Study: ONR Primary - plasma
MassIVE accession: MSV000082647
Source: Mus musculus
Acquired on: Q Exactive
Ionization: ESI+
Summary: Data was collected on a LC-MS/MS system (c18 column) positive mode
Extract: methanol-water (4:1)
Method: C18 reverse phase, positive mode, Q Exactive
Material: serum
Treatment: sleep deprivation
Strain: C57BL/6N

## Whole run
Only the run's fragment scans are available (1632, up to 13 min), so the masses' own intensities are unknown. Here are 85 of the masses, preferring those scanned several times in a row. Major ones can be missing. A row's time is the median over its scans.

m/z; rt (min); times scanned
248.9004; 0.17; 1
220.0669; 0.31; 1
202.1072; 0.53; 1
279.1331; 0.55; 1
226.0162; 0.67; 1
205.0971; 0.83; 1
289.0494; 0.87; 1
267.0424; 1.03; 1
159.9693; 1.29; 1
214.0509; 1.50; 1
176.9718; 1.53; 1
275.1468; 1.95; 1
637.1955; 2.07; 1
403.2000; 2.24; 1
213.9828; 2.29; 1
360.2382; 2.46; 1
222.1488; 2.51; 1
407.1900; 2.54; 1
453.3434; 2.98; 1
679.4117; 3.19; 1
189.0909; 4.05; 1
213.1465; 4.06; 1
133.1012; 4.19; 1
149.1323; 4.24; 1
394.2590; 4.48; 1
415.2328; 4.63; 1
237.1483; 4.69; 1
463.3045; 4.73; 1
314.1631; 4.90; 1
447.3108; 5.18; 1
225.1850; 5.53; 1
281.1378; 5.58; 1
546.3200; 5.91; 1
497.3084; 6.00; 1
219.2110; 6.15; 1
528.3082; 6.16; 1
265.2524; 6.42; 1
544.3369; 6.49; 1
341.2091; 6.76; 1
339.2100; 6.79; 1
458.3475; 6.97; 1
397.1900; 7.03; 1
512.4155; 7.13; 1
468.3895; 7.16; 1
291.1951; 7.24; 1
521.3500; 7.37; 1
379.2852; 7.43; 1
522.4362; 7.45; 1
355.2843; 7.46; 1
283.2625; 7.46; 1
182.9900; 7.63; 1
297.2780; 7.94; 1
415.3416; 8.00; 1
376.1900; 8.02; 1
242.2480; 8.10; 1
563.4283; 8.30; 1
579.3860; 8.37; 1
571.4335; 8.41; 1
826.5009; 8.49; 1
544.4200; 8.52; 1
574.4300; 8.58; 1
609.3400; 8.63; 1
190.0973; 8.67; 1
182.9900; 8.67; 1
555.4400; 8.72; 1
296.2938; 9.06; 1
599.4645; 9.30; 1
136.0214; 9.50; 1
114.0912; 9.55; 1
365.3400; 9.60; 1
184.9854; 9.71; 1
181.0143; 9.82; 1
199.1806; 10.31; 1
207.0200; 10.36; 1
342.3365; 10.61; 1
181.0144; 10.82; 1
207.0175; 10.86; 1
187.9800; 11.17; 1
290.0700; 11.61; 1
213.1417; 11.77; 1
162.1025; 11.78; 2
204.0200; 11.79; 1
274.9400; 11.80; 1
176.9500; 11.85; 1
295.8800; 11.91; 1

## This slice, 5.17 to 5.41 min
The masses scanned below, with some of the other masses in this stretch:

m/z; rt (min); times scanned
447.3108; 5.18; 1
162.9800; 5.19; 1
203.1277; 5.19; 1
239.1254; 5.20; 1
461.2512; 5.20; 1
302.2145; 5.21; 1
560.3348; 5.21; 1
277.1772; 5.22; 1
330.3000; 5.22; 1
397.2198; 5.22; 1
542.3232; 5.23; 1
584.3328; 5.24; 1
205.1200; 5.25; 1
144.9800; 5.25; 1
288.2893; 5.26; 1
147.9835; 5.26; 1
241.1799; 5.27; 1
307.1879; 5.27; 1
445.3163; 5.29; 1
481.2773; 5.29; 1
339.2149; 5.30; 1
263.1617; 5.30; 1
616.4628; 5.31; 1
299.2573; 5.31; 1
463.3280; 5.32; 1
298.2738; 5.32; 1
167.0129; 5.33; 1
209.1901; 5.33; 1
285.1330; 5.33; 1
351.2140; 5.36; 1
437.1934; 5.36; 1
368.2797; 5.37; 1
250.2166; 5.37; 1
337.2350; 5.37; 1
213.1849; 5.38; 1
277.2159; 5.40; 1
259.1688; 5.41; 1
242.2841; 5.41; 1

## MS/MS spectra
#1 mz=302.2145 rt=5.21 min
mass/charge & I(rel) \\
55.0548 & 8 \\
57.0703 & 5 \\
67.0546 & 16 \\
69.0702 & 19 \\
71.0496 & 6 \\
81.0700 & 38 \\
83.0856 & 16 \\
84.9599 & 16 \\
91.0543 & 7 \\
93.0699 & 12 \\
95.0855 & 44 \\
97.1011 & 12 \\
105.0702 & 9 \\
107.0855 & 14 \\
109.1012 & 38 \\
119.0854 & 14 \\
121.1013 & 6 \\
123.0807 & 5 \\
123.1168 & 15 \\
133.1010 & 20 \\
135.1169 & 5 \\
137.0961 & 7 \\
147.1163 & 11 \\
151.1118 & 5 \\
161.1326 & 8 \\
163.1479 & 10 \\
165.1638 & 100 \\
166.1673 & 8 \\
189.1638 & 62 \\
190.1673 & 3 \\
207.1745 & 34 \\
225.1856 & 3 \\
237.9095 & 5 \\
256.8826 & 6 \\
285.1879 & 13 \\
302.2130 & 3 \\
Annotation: Ion formula probably C16H32NO2S+.
Fragment ions:
- 55.0548 C4H7+
- 57.0703 C4H9+
- 67.0546 C5H7+
- 69.0702 C5H9+
- 71.0496 C4H7O+
- 81.0700 C6H9+
- 83.0856 C6H11+
- 91.0543 C7H7+
- 93.0699 C7H9+
- 95.0855 C7H11+
- 97.1011 C7H13+
- 105.0702 C8H9+
- 107.0855 C8H11+
- 109.1012 C8H13+ (loss of C8H19NO2S)
- 119.0854 C9H11+
- 121.1013 C9H13+
- 123.0807 C8H11O+
- 123.1168 C9H15+ (loss of C7H17NO2S)
- 133.1010 C10H13+
- 135.1169 C10H15+
- 137.0961 C9H13O+
- 147.1163 C11H15+
- 151.1118 C10H15O+
- 161.1326 C12H17+
- 163.1479 C12H19+
- 165.1638 C12H21+ (loss of C4H11NO2S)
- 189.1638 C14H21+
- 207.1745 C14H23O+
- 285.1879 C16H29O2S+ (loss of NH3)
- 302.2130 precursor

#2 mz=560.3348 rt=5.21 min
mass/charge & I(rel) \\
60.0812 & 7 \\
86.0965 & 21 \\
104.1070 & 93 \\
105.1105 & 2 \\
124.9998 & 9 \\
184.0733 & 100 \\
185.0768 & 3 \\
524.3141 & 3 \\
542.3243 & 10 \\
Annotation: C28H51NO8P+; most likely C28H50NO8P as [M+H]+. No structure assigned. Class: Glycerophospholipids.
Fragment ions:
- 60.0812 C3H10N+
- 86.0965 C5H12N+
- 104.1070 C5H14NO+
- 124.9998 C2H6O4P+
- 184.0733 C5H15NO4P+
- 542.3243 C28H49NO7P+ (loss of H2O)

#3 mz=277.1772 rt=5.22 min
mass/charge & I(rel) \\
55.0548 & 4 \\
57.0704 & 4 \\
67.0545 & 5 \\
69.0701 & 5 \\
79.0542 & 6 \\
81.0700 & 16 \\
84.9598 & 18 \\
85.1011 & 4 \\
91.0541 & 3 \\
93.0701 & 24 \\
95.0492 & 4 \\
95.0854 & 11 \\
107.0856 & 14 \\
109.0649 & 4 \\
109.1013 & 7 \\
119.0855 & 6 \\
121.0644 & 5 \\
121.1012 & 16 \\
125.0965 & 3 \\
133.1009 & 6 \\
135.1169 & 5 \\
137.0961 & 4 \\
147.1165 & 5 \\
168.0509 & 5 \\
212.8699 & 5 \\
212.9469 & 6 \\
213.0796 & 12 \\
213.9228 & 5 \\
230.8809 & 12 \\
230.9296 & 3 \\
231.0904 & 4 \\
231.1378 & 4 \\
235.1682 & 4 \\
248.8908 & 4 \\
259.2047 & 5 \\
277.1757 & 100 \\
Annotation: Low-mass fragments fit 137.0961 C9H13O+, 135.1169 C10H15+, 125.0965 C8H13O+, 121.1012 C9H13+, 109.1013 C8H13+, 109.0649 C7H9O+, 107.0856 C8H11+, 95.0854 C7H11+, 95.0492 C6H7O+, 93.0701 C7H9+, 85.1011 C6H13+, 81.0700 C6H9+, 79.0542 C6H7+, 69.0701 C5H9+, 67.0545 C5H7+, 57.0704 C4H9+, 55.0548 C4H7+.

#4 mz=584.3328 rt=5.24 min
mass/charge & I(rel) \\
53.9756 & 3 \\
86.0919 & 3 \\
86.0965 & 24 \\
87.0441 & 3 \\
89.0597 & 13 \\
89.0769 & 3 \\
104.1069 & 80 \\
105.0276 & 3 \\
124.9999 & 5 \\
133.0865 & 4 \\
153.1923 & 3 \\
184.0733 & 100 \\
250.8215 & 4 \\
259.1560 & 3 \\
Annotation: A weak lead: LPC 22:6;O, C30H50NO8P, [M+H]+.
Fragment ions:
- 86.0965 C5H12N+
- 104.1069 C5H14NO+
- 124.9999 C2H6O4P+
- 184.0733 C5H15NO4P+

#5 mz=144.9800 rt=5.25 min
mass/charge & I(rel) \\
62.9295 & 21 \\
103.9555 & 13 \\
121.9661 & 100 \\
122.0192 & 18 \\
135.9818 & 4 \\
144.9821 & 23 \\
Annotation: Likely inorganic or metal-containing ion.

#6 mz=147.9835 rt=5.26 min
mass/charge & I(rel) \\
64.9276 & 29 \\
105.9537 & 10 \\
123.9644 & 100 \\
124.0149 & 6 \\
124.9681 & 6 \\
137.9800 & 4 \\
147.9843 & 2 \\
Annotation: Likely inorganic or metal-containing ion.

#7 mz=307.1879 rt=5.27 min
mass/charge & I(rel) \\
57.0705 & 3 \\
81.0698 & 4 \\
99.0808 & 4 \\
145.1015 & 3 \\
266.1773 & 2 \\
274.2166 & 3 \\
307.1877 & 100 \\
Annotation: Ion formula probably C16H28NaO4+. A better scan would help confirm this.
Fragment ions:
- 57.0705 C4H9+
- 81.0698 C6H9+
- 99.0808 C6H11O+
- 145.1015 C11H13+
- 307.1877 precursor
Structure candidates for C16H28O4 [M+Na]+, most likely first:
- 0.10 4-dodec-1-enoxy-4-oxobutanoic acid, CCCCCCCCCCC=COC(=O)CCC(=O)O
- 0.03 1,4-dioxacyclooctadecane-5,18-dione, O=C1CCCCCCCCCCCCC(=O)OCCO1
- 0.87 not listed

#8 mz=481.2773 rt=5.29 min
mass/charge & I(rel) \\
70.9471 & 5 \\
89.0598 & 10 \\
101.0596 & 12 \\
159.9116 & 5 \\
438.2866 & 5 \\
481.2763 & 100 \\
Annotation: C24H42NaO8+; most likely C24H42O8 as [M+Na]+. No structure assigned. This ion alone may not settle the call.
Fragment ions:
- 89.0598 C4H9O2+
- 101.0596 C5H9O2+
- 481.2763 precursor

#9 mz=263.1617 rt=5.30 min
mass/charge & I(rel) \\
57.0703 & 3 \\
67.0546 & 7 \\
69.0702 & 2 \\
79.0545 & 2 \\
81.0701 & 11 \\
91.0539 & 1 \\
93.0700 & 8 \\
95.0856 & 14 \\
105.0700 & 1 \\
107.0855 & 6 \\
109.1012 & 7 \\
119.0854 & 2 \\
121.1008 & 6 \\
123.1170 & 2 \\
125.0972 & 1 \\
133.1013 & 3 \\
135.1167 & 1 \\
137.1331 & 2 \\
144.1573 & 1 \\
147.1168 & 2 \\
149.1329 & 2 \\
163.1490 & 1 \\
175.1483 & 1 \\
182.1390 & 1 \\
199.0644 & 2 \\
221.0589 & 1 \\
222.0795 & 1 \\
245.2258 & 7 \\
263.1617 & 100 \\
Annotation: Ion formula probably C14H24NaO3+.
Fragment ions:
- 57.0703 C4H9+
- 67.0546 C5H7+ (loss of C9H17NaO3)
- 69.0702 C5H9+ (loss of C9H15NaO3)
- 79.0545 C6H7+ (loss of C8H17NaO3)
- 81.0701 C6H9+ (loss of C8H15NaO3)
- 91.0539 C7H7+
- 93.0700 C7H9+ (loss of C7H15NaO3)
- 95.0856 C7H11+ (loss of C7H13NaO3)
- 105.0700 C8H9+
- 107.0855 C8H11+ (loss of C6H13NaO3)
- 109.1012 C8H13+ (loss of C6H11NaO3)
- 119.0854 C9H11+
- 121.1008 C9H13+ (loss of C5H11NaO3)
- 123.1170 C9H15+ (loss of C5H9NaO3)
- 133.1013 C10H13+
- 135.1167 C10H15+ (loss of C4H9NaO3)
- 137.1331 C10H17+ (loss of C4H7NaO3)
- 147.1168 C11H15+
- 149.1329 C11H17+ (loss of C3H7NaO3)
- 163.1490 C12H19+ (loss of C2H5NaO3)
- 175.1483 C13H19+
- 263.1617 precursor

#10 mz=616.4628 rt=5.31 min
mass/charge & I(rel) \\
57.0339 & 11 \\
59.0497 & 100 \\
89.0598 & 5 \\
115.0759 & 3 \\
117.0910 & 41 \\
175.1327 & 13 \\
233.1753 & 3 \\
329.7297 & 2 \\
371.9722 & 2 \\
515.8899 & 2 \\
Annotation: Likely PPG (10), CC(O)COC(C)COC(C)COC(C)COC(C)COC(C)COC(C)COC(C)COC(C)COC(C)CO (C30H62O11, [M+NH4]+). Class: Organooxygen compounds.
Fragment ions:
- 57.0339 C3H5O+
- 59.0497 C3H7O+
- 89.0598 C4H9O2+ (piece *COC(C)CO)
- 117.0910 C6H13O2+
- 175.1327 C9H19O3+
Structure candidates for C30H62O11 [M+NH4]+, most likely first:
- 0.81 PPG (10), CC(O)COC(C)COC(C)COC(C)COC(C)COC(C)COC(C)COC(C)COC(C)COC(C)CO
- 0.06 CC(O)COC(C)COC(C)COC(C)COC(C)COCC(C)OCC(C)OCC(C)OCC(C)OCC(C)O
- 0.13 not listed

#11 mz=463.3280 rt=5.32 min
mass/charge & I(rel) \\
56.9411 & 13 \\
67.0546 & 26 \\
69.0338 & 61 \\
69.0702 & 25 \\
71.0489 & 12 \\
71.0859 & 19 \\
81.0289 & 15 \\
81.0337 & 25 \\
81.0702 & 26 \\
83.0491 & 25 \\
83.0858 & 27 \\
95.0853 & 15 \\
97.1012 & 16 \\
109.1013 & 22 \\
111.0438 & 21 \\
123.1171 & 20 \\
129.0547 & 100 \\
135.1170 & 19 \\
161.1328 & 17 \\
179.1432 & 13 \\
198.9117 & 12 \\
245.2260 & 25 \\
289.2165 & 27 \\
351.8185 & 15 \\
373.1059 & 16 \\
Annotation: C24H47O8+; most likely C24H46O8 as [M+H]+. No structure assigned.
Fragment ions:
- 67.0546 C5H7+
- 69.0338 C4H5O+
- 69.0702 C5H9+
- 71.0489 C4H7O+
- 71.0859 C5H11+
- 81.0337 C5H5O+
- 81.0702 C6H9+
- 83.0491 C5H7O+
- 83.0858 C6H11+
- 95.0853 C7H11+
- 97.1012 C7H13+
- 109.1013 C8H13+
- 111.0438 C6H7O2+
- 123.1171 C9H15+
- 129.0547 C6H9O3+
- 135.1170 C10H15+
- 161.1328 C12H17+
- 179.1432 C12H19O+
- 245.2260 C18H29+
Structure candidates for C24H46O8 [M+H]+, most likely first:
- 0.09 CCCCCCCCC1OC1CCCCCCCC(=O)OCC(O)C(O)C(O)C(O)CO
- 0.07 CCCCCCCCC(O)C(O)CCCCCCCC(=O)OCC(O)C1OCC(O)C1O (in silico)
- 0.84 not listed

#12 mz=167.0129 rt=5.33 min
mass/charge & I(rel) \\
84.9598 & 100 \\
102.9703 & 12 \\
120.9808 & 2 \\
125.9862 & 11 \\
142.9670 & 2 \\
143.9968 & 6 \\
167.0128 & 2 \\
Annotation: Likely inorganic or metal-containing ion.

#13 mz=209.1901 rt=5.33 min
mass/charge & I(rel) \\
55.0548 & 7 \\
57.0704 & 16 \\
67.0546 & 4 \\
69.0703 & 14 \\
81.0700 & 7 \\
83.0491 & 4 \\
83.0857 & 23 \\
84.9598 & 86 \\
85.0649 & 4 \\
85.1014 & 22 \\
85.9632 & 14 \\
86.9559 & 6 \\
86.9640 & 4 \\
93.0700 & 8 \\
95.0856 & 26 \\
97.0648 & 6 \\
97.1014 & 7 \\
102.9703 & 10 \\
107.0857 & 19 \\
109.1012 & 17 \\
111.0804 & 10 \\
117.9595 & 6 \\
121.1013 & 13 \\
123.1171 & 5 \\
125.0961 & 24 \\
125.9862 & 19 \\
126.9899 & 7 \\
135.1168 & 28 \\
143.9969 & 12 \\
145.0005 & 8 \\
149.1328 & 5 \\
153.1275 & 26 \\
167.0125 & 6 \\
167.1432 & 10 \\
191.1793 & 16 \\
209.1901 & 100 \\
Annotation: The ion is C14H25O+.
Fragment ions:
- 55.0548 C4H7+ (loss of C10H18O)
- 57.0704 C4H9+ (loss of C10H16O)
- 67.0546 C5H7+ (loss of C9H18O)
- 69.0703 C5H9+ (loss of C9H16O)
- 81.0700 C6H9+ (loss of C8H16O)
- 83.0491 C5H7O+ (loss of C9H18)
- 83.0857 C6H11+ (loss of C8H14O)
- 85.0649 C5H9O+ (loss of C9H16)
- 85.1014 C6H13+ (loss of C8H12O)
- 93.0700 C7H9+ (loss of C7H16O)
- 95.0856 C7H11+ (loss of C7H14O)
- 97.0648 C6H9O+ (loss of C8H16)
- 97.1014 C7H13+ (loss of C7H12O)
- 107.0857 C8H11+ (loss of C6H14O)
- 109.1012 C8H13+ (loss of C6H12O)
- 111.0804 C7H11O+ (loss of C7H14)
- 121.1013 C9H13+ (loss of C5H12O)
- 123.1171 C9H15+ (loss of C5H10O)
- 125.0961 C8H13O+ (loss of C6H12)
- 135.1168 C10H15+ (loss of C4H10O)
- 149.1328 C11H17+ (loss of C3H8O)
- 153.1275 C10H17O+ (loss of C4H8)
- 167.1432 C11H19O+ (loss of C3H6)
- 191.1793 C14H23+ (loss of H2O)
- 209.1901 precursor

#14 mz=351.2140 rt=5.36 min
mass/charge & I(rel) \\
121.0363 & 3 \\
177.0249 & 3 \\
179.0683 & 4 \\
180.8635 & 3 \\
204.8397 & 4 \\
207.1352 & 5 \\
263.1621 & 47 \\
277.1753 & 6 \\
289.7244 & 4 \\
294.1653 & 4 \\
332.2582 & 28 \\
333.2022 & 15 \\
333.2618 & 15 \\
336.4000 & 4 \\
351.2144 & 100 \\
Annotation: Ion formula probably C18H32NaO5+. A better scan would help confirm this.

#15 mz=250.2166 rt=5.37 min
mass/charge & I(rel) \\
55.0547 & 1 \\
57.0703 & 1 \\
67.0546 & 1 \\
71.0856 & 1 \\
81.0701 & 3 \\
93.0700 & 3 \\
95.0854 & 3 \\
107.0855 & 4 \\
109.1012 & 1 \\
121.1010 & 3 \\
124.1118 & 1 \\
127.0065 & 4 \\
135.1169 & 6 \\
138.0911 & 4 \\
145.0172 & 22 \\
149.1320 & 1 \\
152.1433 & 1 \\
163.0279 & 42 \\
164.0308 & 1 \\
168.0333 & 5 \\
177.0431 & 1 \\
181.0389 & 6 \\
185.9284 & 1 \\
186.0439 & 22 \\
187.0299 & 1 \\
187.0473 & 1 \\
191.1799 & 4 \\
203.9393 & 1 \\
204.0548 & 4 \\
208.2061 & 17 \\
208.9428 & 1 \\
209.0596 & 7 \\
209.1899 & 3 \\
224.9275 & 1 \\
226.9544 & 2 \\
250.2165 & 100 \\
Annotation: The ion is C16H28NO+. This ion alone may not settle the call.

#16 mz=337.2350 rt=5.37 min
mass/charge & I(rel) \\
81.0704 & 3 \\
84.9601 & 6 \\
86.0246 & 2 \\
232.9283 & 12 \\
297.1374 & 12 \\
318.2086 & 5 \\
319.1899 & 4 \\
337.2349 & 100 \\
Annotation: Ion formula probably C18H34NaO4+. A better scan would help confirm this.

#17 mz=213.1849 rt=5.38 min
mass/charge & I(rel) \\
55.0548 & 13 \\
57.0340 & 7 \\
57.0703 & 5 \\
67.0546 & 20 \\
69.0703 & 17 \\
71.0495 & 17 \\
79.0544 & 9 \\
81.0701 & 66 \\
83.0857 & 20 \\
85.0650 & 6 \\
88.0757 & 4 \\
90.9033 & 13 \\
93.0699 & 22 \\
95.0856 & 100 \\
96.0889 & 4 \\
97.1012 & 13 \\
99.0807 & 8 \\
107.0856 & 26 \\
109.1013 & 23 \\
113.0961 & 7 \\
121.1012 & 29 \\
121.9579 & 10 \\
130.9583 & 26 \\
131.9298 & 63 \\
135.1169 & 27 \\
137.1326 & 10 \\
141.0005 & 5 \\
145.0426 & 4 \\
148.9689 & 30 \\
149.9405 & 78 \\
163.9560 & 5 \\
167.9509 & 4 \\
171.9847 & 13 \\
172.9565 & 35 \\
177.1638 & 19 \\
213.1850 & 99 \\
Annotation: C13H25O2+; most likely C13H24O2 as [M+H]+. No structure assigned.
Fragment ions:
- 55.0548 C4H7+ (loss of C9H18O2)
- 57.0340 C3H5O+ (loss of C10H20O)
- 57.0703 C4H9+ (loss of C9H16O2)
- 67.0546 C5H7+ (loss of C8H18O2)
- 69.0703 C5H9+ (loss of C8H16O2)
- 71.0495 C4H7O+ (loss of C9H18O)
- 79.0544 C6H7+
- 81.0701 C6H9+ (loss of C7H16O2)
- 83.0857 C6H11+ (loss of C7H14O2)
- 85.0650 C5H9O+ (loss of C8H16O)
- 93.0699 C7H9+
- 95.0856 C7H11+ (loss of C6H14O2)
- 97.1012 C7H13+ (loss of C6H12O2)
- 99.0807 C6H11O+ (loss of C7H14O)
- 107.0856 C8H11+
- 109.1013 C8H13+ (loss of C5H12O2)
- 113.0961 C7H13O+ (loss of C6H12O)
- 135.1169 C10H15+
- 137.1326 C10H17+ (loss of C3H8O2)
- 177.1638 C13H21+ (loss of 2 H2O)
- 213.1850 precursor

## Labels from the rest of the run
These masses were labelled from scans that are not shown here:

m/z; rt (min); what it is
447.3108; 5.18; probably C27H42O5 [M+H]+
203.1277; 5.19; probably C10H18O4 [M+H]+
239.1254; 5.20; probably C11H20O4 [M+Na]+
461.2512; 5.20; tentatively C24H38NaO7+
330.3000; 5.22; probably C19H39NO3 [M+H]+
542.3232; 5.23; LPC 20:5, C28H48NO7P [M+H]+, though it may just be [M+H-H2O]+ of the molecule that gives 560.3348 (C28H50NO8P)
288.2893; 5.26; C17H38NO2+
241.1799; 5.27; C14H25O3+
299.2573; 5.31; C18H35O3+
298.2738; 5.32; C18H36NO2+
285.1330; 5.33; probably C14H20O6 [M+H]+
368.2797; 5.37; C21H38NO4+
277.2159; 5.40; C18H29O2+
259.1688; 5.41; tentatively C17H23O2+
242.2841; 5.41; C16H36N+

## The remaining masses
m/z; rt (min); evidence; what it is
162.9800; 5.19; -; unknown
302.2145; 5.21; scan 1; tentatively C16H32NO2S+
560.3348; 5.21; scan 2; probably C28H50NO8P [M+H]+
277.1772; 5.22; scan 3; unknown
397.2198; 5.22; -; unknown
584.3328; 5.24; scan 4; tentatively LPC 22:6;O, C30H50NO8P [M+H]+
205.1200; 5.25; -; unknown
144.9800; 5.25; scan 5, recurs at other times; probably an inorganic or metal-containing ion (perhaps background, or a peak's tail)
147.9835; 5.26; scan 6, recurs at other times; probably an inorganic or metal-containing ion (perhaps background, or a peak's tail)
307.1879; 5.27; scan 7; tentatively C16H28NaO4+
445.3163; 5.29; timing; probably [M+H-H2O]+ of the molecule that gives 463.3280 (C24H46O8)
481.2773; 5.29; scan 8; probably C24H42O8 [M+Na]+
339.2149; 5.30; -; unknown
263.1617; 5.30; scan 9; tentatively C14H24NaO3+
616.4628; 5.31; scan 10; likely PPG (10), C30H62O11 [M+NH4]+, usually a lab contaminant
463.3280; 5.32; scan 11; probably C24H46O8 [M+H]+
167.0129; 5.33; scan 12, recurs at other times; probably an inorganic or metal-containing ion (perhaps background, or a peak's tail)
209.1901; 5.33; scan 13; C14H25O+
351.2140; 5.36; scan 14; tentatively C18H32NaO5+
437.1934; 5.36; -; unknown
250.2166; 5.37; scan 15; probably C16H28NO+
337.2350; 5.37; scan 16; tentatively C18H34NaO4+
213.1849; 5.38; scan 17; probably C13H24O2 [M+H]+

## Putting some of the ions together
- At 5.32 min, 2 masses probably come from one molecule, C24H46O8: 463.3280 [M+H]+ and 445.3163 [M+H-H2O]+.